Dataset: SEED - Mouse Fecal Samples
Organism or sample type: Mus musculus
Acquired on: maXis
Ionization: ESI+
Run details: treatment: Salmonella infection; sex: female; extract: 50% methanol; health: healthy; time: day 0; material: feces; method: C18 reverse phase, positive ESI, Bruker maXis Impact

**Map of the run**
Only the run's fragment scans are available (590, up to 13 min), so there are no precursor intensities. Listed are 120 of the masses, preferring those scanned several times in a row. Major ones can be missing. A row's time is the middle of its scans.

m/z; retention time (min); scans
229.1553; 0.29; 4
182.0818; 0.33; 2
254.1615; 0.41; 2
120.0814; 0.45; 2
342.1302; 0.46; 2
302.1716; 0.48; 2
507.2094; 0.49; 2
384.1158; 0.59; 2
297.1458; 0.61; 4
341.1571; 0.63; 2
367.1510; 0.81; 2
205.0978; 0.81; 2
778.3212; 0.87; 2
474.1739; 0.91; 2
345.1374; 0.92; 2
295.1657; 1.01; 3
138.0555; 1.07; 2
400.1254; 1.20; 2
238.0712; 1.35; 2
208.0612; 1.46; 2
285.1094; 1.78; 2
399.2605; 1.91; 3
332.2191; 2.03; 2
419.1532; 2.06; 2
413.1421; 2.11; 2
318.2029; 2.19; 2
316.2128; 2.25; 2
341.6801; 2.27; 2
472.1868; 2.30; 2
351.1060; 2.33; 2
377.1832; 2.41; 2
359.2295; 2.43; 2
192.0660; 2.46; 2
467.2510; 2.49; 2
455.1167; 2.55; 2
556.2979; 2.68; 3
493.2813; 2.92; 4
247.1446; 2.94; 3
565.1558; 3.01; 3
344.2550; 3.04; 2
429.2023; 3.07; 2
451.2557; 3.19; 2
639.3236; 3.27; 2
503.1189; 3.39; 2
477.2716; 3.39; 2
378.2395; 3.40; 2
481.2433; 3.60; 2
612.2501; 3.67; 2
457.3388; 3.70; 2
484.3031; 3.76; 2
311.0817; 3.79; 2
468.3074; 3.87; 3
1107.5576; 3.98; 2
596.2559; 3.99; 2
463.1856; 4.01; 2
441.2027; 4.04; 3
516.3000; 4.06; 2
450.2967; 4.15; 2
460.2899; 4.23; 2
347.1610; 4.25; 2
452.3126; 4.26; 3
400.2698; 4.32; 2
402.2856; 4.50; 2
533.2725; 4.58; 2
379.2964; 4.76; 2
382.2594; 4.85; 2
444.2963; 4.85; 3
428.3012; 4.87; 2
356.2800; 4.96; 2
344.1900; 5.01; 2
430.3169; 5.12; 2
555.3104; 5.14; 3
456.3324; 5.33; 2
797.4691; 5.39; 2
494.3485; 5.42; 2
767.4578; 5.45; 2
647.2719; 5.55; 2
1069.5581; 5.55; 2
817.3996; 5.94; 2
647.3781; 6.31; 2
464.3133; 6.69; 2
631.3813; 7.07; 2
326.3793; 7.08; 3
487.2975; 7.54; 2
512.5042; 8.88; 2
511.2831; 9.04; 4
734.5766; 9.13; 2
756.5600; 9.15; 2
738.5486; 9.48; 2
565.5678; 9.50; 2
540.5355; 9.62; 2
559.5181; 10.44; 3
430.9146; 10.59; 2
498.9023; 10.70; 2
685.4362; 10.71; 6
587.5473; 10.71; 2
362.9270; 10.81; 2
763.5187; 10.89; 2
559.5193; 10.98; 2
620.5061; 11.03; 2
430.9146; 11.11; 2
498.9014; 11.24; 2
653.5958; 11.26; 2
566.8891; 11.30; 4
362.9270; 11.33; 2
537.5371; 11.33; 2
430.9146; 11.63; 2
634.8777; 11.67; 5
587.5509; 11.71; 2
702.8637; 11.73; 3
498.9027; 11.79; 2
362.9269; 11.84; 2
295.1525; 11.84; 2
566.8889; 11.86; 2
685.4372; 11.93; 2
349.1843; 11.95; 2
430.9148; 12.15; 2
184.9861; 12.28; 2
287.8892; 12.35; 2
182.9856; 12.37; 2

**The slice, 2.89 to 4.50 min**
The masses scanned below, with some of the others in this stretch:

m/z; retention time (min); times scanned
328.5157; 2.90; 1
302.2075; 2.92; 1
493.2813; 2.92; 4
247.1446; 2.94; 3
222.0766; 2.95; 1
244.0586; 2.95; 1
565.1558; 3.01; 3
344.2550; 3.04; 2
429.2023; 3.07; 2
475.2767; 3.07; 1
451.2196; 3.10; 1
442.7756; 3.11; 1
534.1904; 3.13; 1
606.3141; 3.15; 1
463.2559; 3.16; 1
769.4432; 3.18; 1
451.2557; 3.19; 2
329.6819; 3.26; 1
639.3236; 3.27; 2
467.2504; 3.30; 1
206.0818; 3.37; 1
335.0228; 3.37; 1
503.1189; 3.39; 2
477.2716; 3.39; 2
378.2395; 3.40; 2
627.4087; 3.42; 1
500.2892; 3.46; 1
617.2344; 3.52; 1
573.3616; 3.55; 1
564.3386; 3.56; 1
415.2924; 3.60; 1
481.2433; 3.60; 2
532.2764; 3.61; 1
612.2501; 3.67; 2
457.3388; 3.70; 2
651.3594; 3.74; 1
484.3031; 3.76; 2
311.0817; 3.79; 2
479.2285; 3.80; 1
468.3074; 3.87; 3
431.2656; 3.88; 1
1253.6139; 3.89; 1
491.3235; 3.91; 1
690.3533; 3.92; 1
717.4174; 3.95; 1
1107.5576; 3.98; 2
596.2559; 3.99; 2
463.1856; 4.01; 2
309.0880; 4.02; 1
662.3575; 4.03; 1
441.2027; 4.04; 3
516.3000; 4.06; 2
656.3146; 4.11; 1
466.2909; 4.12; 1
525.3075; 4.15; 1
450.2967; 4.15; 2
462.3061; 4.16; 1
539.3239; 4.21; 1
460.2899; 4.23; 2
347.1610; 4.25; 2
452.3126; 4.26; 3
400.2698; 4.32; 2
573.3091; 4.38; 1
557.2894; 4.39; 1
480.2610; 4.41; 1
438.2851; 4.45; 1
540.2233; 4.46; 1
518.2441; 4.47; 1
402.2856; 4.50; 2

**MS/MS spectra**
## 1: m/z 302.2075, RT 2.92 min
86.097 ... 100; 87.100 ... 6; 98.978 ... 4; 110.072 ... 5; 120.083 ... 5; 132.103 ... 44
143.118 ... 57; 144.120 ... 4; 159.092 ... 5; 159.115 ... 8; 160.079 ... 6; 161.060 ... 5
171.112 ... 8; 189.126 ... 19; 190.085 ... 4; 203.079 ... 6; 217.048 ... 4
C14H28N3O4+; most likely C14H27N3O4 as [M+H]+. No structure assigned.
Peaks:
- 86.097 C5H12N+
- 110.072 C5H8N3+
- 132.103 C6H14NO2+
- 143.118 C7H15N2O+
- 159.092 C10H11N2+
- 161.060 C10H9O2+

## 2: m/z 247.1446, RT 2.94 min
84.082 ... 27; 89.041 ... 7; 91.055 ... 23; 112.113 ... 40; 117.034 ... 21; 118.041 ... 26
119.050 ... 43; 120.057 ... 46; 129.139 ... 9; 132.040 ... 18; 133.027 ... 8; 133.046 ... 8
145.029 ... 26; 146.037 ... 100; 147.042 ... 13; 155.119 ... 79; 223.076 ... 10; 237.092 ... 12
Tentative formulas, best first: C14H19N2O2+, score 0.74. Assuming C14H19N2O2+: assigned ions: 155.119 C8H15N2O+, 145.029 C9H5O2+, 119.050 C8H7O+, 117.034 C8H5O+, 112.113 C7H14N+, 91.055 C7H7+, 84.082 C5H10N+.

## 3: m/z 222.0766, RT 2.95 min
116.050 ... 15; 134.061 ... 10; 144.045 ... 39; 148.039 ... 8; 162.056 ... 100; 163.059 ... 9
C11H12NO4+; most likely C11H11NO4 as [M+H]+. No structure assigned. Class: Indoles and derivatives.
Peaks:
- 116.050 C8H6N+
- 134.061 C8H8NO+
- 144.045 C9H6NO+
- 148.039 C8H6NO2+
- 162.056 C9H8NO2+
Structure candidates for C11H11NO4 [M+H]+, most likely first:
- Methyl 5-hydroxyoxindole-3-acetate, COC(=O)CC1C(=O)Nc2ccc(O)cc21, p=0.11
- 3,5-dihydroxy-3-(2-oxopropyl)-1H-indol-2-one, CC(=O)CC1(O)C(=O)Nc2ccc(O)cc21, p=0.05
- none of these, p=0.84

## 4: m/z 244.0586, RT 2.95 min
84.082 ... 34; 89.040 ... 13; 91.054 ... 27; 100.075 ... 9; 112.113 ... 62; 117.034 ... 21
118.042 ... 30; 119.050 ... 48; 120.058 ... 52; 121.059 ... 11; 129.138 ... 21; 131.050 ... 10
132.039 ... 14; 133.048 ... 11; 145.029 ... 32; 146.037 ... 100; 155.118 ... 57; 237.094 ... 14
Appears at about the same time as scan 3, and together they fit one molecule, C11H11NO4, as [M+H]+ there and [M+Na]+ here. That would make the ion C11H11NNaO4+.
Peaks:
- 91.054 C7H7+
- 117.034 C8H5O+
- 118.042 C8H6O+•
- 119.050 C8H7O+
- 120.058 C8H8O+•
- 131.050 C9H7O+
- 145.029 C9H5O2+
- 146.037 C9H6O2+•

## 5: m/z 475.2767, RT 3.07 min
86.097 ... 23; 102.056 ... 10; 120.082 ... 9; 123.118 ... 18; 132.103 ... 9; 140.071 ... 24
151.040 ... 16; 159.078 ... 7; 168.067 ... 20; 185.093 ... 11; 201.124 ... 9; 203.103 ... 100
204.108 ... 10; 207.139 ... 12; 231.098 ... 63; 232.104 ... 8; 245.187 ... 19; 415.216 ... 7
C21H39N4O8+; most likely C21H38N4O8 as [M+H]+. No structure assigned.
Peaks:
- 86.097 C5H12N+
- 120.082 C8H10N+
- 123.118 C9H15+
- 132.103 C6H14NO2+
- 140.071 C7H10NO2+
- 151.040 C8H7O3+
- 159.078 C6H11N2O3+
- 168.067 C8H10NO3+
- 185.093 C8H13N2O3+
- 201.124 C9H17N2O3+
- 203.103 C8H15N2O4+
- 207.139 C13H19O2+
- 231.098 C9H15N2O5+
- 245.187 C12H25N2O3+

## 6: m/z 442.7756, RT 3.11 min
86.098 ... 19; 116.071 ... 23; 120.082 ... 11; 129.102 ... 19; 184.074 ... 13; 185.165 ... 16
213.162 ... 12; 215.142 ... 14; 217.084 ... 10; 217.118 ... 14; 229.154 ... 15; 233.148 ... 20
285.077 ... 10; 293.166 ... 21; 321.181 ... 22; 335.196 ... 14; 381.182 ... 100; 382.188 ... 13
Small ions: 120.082 C8H10N+, 116.071 C5H10NO2+.

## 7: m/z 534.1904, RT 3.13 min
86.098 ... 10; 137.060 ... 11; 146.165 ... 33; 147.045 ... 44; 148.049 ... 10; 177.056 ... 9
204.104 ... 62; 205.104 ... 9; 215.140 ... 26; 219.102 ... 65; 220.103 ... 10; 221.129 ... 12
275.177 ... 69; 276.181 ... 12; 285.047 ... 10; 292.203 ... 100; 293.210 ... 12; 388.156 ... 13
C25H32N3O8S+; most likely C25H31N3O8S as [M+H]+. No structure assigned.
Peaks:
- 137.060 C8H9O2+
- 146.165 C7H20N3+
- 147.045 C9H7O2+
- 177.056 C10H9O3+
- 204.104 C12H14NO2+
- 215.140 C10H19N2O3+
- 221.129 C12H17N2O2+
- 275.177 C16H23N2O2+
- 292.203 C16H26N3O2+
- 293.210 C16H27N3O2+•
Structure candidates for C25H31N3O8S [M+H]+, most likely first:
- O=C(C=Cc1ccc(O)cc1)NCCCCNCCCNC(=O)C=Cc1ccc(O)c(OS(=O)(=O)O)c1 (in silico), p=0.12
- O=C(C=Cc1ccc(O)cc1)NCCCCNCCCNC(=O)C=Cc1ccc(OS(=O)(=O)O)c(O)c1 (in silico), p=0.05
- none of these, p=0.83

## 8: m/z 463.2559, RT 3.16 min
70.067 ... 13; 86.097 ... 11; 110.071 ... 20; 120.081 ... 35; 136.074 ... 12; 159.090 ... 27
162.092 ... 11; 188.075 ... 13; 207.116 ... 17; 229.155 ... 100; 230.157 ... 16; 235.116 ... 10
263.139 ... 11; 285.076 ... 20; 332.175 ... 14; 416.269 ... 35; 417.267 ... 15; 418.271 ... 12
Tentative composition C23H35N4O6+.
Peaks:
- 86.097 C5H12N+
- 110.071 C5H8N3+
- 120.081 C8H10N+
- 162.092 C10H12NO+
- 229.155 C11H21N2O3+
- 263.139 C14H19N2O3+
- 332.175 C18H24N2O4+•

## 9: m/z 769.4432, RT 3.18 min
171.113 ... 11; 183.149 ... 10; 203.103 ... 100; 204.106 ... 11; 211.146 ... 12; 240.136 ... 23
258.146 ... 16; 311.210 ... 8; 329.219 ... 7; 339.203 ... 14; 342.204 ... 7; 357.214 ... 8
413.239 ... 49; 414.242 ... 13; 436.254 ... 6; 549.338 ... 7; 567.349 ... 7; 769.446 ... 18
Tentative composition C35H61N8O11+.
Peaks:
- 171.113 C8H15N2O2+
- 183.149 C10H19N2O+
- 203.103 C8H15N2O4+
- 211.146 C11H19N2O2+
- 240.136 C11H18N3O3+
- 258.146 C11H20N3O4+
- 311.210 C15H27N4O3+
- 329.219 C15H29N4O4+
- 769.446 C35H61N8O11+ (precursor)

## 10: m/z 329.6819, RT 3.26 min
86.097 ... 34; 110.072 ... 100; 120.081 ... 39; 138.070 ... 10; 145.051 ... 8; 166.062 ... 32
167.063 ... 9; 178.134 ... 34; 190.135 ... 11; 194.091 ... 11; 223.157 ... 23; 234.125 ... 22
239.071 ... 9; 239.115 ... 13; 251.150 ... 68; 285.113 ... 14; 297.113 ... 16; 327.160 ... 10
Small ions: 120.081 C8H10N+, 86.097 C5H12N+. Often a marker: 120.081 (phenylalanine immonium), 86.097 (leucine or isoleucine immonium); isomers are possible.

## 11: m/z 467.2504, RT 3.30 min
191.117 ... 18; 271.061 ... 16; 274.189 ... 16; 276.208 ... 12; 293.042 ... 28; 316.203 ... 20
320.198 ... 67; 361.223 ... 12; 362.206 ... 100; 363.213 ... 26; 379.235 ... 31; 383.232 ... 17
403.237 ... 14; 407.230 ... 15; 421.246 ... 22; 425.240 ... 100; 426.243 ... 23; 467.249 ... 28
Tentative formulas, best first: C22H35N4O7+, score 0.34. Losses from the precursor: C2H2O to 425.240, CH2O2 to 421.246, C2H4O2 to 407.230.

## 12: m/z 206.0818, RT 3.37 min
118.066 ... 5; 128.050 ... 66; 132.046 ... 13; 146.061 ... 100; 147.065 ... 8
Tentatively Methyl oxindole-3-acetate, COC(=O)CC1C(=O)Nc2ccccc21 (C11H11NO3, [M+H]+). Class: Indoles and derivatives.
Peaks:
- 118.066 C8H8N+
- 128.050 C9H6N+
- 132.046 C8H6NO+
- 146.061 C9H8NO+
Structure candidates for C11H11NO3 [M+H]+, most likely first:
- Methyl oxindole-3-acetate, COC(=O)CC1C(=O)Nc2ccccc21, p=0.70
- 2-(4-oxo-2,3-dihydro-1H-quinolin-2-yl)acetic acid, O=C(O)CC1CC(=O)c2ccccc2N1, p=0.04
- none of these, p=0.26

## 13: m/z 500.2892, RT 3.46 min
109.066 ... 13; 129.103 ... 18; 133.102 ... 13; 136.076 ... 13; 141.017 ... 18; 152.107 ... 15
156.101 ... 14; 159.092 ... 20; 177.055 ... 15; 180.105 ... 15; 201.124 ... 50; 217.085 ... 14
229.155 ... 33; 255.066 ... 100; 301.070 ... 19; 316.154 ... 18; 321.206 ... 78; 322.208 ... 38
Small ions: 159.092 C10H11N2+, 133.102 C10H13+, 129.103 C6H13N2O+, 109.066 C7H9O+. Often a marker: 159.092 (tryptophan immonium); isomers are possible.

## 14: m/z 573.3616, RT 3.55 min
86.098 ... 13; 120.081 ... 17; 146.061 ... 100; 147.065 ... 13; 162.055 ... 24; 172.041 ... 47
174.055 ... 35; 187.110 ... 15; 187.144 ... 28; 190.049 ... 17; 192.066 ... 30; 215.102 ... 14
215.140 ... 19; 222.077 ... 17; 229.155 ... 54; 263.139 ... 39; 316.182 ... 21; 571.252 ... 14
Small ions: 120.081 C8H10N+. Often a marker: 120.081 (phenylalanine immonium); isomers are possible.

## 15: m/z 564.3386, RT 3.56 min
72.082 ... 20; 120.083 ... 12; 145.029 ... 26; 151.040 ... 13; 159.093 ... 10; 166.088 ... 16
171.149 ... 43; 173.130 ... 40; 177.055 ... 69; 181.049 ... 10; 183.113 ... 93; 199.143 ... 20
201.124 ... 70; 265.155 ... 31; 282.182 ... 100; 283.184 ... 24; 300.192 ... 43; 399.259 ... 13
Small ions: 159.093 C10H11N2+.

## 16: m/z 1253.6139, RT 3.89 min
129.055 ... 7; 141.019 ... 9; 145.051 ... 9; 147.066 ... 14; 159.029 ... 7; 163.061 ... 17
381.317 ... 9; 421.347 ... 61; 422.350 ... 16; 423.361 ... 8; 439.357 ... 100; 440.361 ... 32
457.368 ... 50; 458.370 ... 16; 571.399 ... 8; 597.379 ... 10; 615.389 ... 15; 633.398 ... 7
Tentatively CC1OC(OC2C(OC3C(OC4CCC5(C)C(CCC6(C)C5CC=C5C7CC(C)(C)C(O)C(OC8OCC(O)C(OC9OC(CO)C(O)C(O)C9O)C8O)C7(C)CCC56C)C4(C)CO)OC(C(=O)O)C(O)C3O)OC(CO)C(O)C2O)C(O)C(O)C1O or a related isomer (C59H96O28, [M+H]+).
Peaks:
- 129.055 C6H9O3+
- 141.019 C6H5O4+
- 145.051 C6H9O4+
- 147.066 C6H11O4+
- 159.029 C6H7O5+
- 163.061 C6H11O5+
- 381.317 C27H41O+
- 421.347 C30H45O+
- 439.357 C30H47O2+
- 457.368 C30H49O3+

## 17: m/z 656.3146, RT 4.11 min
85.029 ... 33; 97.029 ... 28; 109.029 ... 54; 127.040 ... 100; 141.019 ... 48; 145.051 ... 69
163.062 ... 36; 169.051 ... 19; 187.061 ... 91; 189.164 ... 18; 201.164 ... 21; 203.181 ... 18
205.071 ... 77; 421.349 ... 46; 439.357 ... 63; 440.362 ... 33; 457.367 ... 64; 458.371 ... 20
Small ions: 127.040 C6H7O3+, 109.029 C6H5O2+, 97.029 C5H5O2+, 85.029 C4H5O2+.

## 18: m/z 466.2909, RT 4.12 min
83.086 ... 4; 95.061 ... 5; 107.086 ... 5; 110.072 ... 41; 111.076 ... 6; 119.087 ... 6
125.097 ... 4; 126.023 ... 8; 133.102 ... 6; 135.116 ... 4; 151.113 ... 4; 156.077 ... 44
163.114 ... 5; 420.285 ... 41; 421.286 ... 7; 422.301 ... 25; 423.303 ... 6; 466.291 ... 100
Tentative composition C24H40N3O6+.
Peaks:
- 83.086 C6H11+
- 95.061 C5H7N2+
- 107.086 C8H11+
- 110.072 C5H8N3+
- 119.087 C9H11+
- 125.097 C8H13O+
- 133.102 C10H13+
- 151.113 C10H15O+
- 156.077 C6H10N3O2+
- 466.291 C24H40N3O6+ (precursor)

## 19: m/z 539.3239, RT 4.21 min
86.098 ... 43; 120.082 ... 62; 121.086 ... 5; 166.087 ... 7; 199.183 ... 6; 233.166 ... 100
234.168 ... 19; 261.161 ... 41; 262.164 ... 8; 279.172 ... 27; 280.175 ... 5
The ion is C30H43N4O5+. Class: Polypeptides.
Peaks:
- 86.098 C5H12N+
- 120.082 C8H10N+
- 166.087 C9H12NO2+
- 233.166 C14H21N2O+
- 261.161 C15H21N2O2+
- 279.172 C15H23N2O3+

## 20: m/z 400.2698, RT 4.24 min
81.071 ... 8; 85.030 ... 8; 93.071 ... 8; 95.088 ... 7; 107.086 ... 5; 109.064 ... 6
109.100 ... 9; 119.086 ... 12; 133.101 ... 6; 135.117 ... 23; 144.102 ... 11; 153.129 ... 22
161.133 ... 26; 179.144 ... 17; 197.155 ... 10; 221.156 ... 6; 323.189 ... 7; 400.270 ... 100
C21H38NO6+; most likely C21H37NO6 as [M+H]+. No structure assigned.
Peaks:
- 81.071 C6H9+
- 85.030 C4H5O2+
- 93.071 C7H9+
- 107.086 C8H11+
- 119.086 C9H11+
- 135.117 C10H15+
- 144.102 C7H14NO2+
- 153.129 C10H17O+
- 161.133 C12H17+
- 179.144 C12H19O+
- 197.155 C12H21O2+
- 221.156 C14H21O2+
- 400.270 C21H38NO6+ (precursor)

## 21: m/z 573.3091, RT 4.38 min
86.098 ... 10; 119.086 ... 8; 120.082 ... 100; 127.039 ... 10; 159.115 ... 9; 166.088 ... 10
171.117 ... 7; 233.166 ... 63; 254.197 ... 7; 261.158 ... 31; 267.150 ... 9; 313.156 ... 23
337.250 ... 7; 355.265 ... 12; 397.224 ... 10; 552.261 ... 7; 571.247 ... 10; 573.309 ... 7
C33H41N4O5+; most likely C33H40N4O5 as [M+H]+. No structure assigned.
Peaks:
- 119.086 C9H11+
- 120.082 C8H10N+
- 127.039 C6H7O3+
- 166.088 C9H12NO2+
- 233.166 C14H21N2O+
- 267.150 C17H19N2O+
- 313.156 C18H21N2O3+
- 337.250 C19H33N2O3+
- 355.265 C24H35O2+
- 397.224 C22H29N4O3+
- 573.309 C33H41N4O5+ (precursor)
Structure candidates for C33H40N4O5 [M+H]+, most likely first:
- CC(C)CC(N)C(=O)NC(Cc1ccccc1)C(=O)NC(Cc1ccccc1)C(=O)NC(Cc1ccccc1)C(=O)O (in silico), p=0.06
- CCC(C)C(NC(=O)C(N)Cc1ccccc1)C(=O)NC(Cc1ccccc1)C(=O)NC(Cc1ccccc1)C(=O)O (in silico), p=0.04
- CCC(C)C(N)C(=O)NC(Cc1ccccc1)C(=O)NC(Cc1ccccc1)C(=O)NC(Cc1ccccc1)C(=O)O (in silico), p=0.03
- none of these, p=0.87

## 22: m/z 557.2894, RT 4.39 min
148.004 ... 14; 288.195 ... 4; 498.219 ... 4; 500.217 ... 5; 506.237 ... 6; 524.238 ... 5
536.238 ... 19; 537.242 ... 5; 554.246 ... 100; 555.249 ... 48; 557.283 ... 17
Tentative composition C25H46N2NaO8S+. Another ion of the same compound would help confirm this. Some main peaks are unassigned, so the spectrum may be mixed.

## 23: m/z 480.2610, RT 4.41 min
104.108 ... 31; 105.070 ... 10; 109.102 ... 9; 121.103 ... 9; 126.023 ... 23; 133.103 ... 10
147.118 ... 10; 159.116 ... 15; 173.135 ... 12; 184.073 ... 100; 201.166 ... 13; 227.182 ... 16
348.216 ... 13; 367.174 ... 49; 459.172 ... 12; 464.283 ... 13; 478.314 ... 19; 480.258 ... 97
Small ions: 109.102 C8H13+, 105.070 C8H9+, 104.108 C5H14NO+. Often a marker: 104.108 (choline); isomers are possible.

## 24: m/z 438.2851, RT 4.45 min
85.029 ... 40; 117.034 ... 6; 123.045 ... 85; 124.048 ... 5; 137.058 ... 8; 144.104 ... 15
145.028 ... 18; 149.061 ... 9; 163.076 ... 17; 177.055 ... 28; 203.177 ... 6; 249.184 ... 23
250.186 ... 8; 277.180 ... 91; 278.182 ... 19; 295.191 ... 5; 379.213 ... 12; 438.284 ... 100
CAR 17:4;O2, C24H39NO6, [M+H]+; acylcarnitine by its class-specific fragments. The places of the oxygens and of any double bond are not determined.
Peaks:
- 85.029 C4H5O2+
- 117.034 C8H5O+
- 123.045 C7H7O2+
- 145.028 C9H5O2+
- 149.061 C9H9O2+
- 163.076 C10H11O2+
- 177.055 C10H9O3+
- 277.180 C17H25O3+
- 295.191 C17H27O4+
- 379.213 C21H31O6+
- 438.284 C24H40NO6+ (precursor)

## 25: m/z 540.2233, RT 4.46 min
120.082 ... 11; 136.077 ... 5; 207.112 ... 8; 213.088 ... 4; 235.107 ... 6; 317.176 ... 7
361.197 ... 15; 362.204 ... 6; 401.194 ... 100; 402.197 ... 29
C24H39NNaO9S+; most likely C24H39NO9S as [M+Na]+. No structure assigned. Another ion of the same compound would help confirm this.
Peaks:
- 120.082 C8H10N+
- 136.077 C8H10NO+
- 401.194 C21H30NaO6+

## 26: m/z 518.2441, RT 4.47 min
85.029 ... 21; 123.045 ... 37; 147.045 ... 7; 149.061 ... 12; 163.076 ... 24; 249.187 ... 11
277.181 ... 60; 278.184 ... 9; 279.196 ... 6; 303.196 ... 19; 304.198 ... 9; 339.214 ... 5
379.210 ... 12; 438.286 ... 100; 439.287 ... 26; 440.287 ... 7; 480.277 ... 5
C24H40NO9S+; most likely C24H39NO9S as [M+H]+. No structure assigned.
Peaks:
- 85.029 C4H5O2+
- 123.045 C7H7O2+
- 147.045 C9H7O2+
- 149.061 C9H9O2+
- 163.076 C10H11O2+
- 249.187 C16H25O2+
- 277.181 C17H25O3+
- 279.196 C17H27O3+
- 303.196 C19H27O3+
- 339.214 C23H31S+
- 438.286 C24H40NO6+
Structure candidates for C24H39NO9S [M+H]+, most likely first:
- C[N+](C)(C)CC(CC(=O)[O-])OC(=O)CCCCCCCCCCc1cc(O)cc(OS(=O)(=O)O)c1 (in silico), p=0.22
- none of these, p=0.78

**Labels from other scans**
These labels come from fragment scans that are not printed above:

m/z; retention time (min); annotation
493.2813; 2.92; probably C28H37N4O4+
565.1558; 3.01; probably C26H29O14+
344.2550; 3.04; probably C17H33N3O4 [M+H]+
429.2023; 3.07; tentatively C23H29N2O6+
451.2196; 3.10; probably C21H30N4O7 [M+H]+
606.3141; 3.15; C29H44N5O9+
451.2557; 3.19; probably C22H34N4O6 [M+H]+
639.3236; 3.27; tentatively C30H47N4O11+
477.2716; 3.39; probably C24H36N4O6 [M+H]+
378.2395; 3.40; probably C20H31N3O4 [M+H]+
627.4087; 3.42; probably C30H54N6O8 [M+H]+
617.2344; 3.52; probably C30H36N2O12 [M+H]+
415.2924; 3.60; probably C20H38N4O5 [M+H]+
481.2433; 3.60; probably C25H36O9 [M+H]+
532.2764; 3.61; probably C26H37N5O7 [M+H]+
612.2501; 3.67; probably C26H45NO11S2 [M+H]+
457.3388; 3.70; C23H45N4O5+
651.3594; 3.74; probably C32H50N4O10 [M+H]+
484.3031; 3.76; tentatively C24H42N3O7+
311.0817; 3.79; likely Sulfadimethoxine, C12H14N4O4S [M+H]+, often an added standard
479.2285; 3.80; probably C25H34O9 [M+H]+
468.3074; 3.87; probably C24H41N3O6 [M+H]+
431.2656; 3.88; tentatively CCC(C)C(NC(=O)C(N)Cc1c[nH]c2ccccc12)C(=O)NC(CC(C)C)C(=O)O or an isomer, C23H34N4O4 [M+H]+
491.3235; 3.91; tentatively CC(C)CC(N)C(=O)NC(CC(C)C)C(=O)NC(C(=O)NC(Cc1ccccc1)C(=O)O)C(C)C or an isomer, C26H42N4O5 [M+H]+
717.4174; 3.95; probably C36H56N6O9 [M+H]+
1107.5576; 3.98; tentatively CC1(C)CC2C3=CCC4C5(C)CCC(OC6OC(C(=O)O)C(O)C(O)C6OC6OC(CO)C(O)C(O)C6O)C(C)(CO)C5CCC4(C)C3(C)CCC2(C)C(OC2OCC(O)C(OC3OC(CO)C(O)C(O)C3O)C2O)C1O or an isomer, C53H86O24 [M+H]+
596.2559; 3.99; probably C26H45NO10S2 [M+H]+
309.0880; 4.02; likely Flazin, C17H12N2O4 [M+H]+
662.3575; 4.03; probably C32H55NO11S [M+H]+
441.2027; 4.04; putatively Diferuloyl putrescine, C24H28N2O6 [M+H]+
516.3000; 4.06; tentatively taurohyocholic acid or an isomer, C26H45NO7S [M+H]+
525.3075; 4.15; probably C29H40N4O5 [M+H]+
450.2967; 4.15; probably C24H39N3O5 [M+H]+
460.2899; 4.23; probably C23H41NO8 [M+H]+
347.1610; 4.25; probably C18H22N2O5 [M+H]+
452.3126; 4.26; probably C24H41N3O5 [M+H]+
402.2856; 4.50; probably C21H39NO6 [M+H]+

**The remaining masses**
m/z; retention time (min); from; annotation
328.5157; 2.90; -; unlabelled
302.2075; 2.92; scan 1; probably C14H27N3O4 [M+H]+
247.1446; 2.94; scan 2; unlabelled
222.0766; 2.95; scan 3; probably C11H11NO4 [M+H]+
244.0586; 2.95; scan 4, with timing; probably [M+Na]+ of the molecule that gives 222.0766 (C11H11NO4)
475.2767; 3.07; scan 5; probably C21H38N4O8 [M+H]+
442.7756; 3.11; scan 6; unlabelled
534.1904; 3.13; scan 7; probably C25H31N3O8S [M+H]+
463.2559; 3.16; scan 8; tentatively C23H35N4O6+
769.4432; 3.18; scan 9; tentatively C35H61N8O11+
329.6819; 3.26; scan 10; unlabelled
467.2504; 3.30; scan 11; unlabelled
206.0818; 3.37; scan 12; tentatively Methyl oxindole-3-acetate, C11H11NO3 [M+H]+
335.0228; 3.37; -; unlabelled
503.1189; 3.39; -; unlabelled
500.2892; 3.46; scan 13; unlabelled
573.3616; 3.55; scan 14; unlabelled
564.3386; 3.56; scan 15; unlabelled
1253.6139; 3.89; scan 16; tentatively CC1OC(OC2C(OC3C(OC4CCC5(C)C(CCC6(C)C5CC=C5C7CC(C)(C)C(O)C(OC8OCC(O)C(OC9OC(CO)C(O)C(O)C9O)C8O)C7(C)CCC56C)C4(C)CO)OC(C(=O)O)C(O)C3O)OC(CO)C(O)C2O)C(O)C(O)C1O or an isomer, C59H96O28 [M+H]+
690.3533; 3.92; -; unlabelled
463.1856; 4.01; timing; probably [M+Na]+ of the molecule that gives 441.2027 (putatively Diferuloyl putrescine)
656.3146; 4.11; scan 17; unlabelled
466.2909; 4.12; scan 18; tentatively C24H40N3O6+
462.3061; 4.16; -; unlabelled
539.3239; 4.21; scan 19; C30H43N4O5+
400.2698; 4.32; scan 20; probably C21H37NO6 [M+H]+
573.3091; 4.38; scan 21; probably C33H40N4O5 [M+H]+
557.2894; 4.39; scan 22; tentatively C25H46N2NaO8S+ (the spectrum may be mixed)
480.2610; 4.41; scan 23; unlabelled
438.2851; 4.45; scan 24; CAR 17:4;O2, C24H39NO6 [M+H]+
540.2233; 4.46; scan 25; probably C24H39NO9S [M+Na]+
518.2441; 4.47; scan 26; probably C24H39NO9S [M+H]+

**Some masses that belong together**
- At 2.95 min, 2 masses probably come from one molecule, C11H11NO4: 222.0766 [M+H]+ and 244.0586 [M+Na]+.
- At 4.04 min, 2 masses probably come from one molecule, putatively Diferuloyl putrescine (C24H28N2O6): 441.2027 [M+H]+ and 463.1856 [M+Na]+.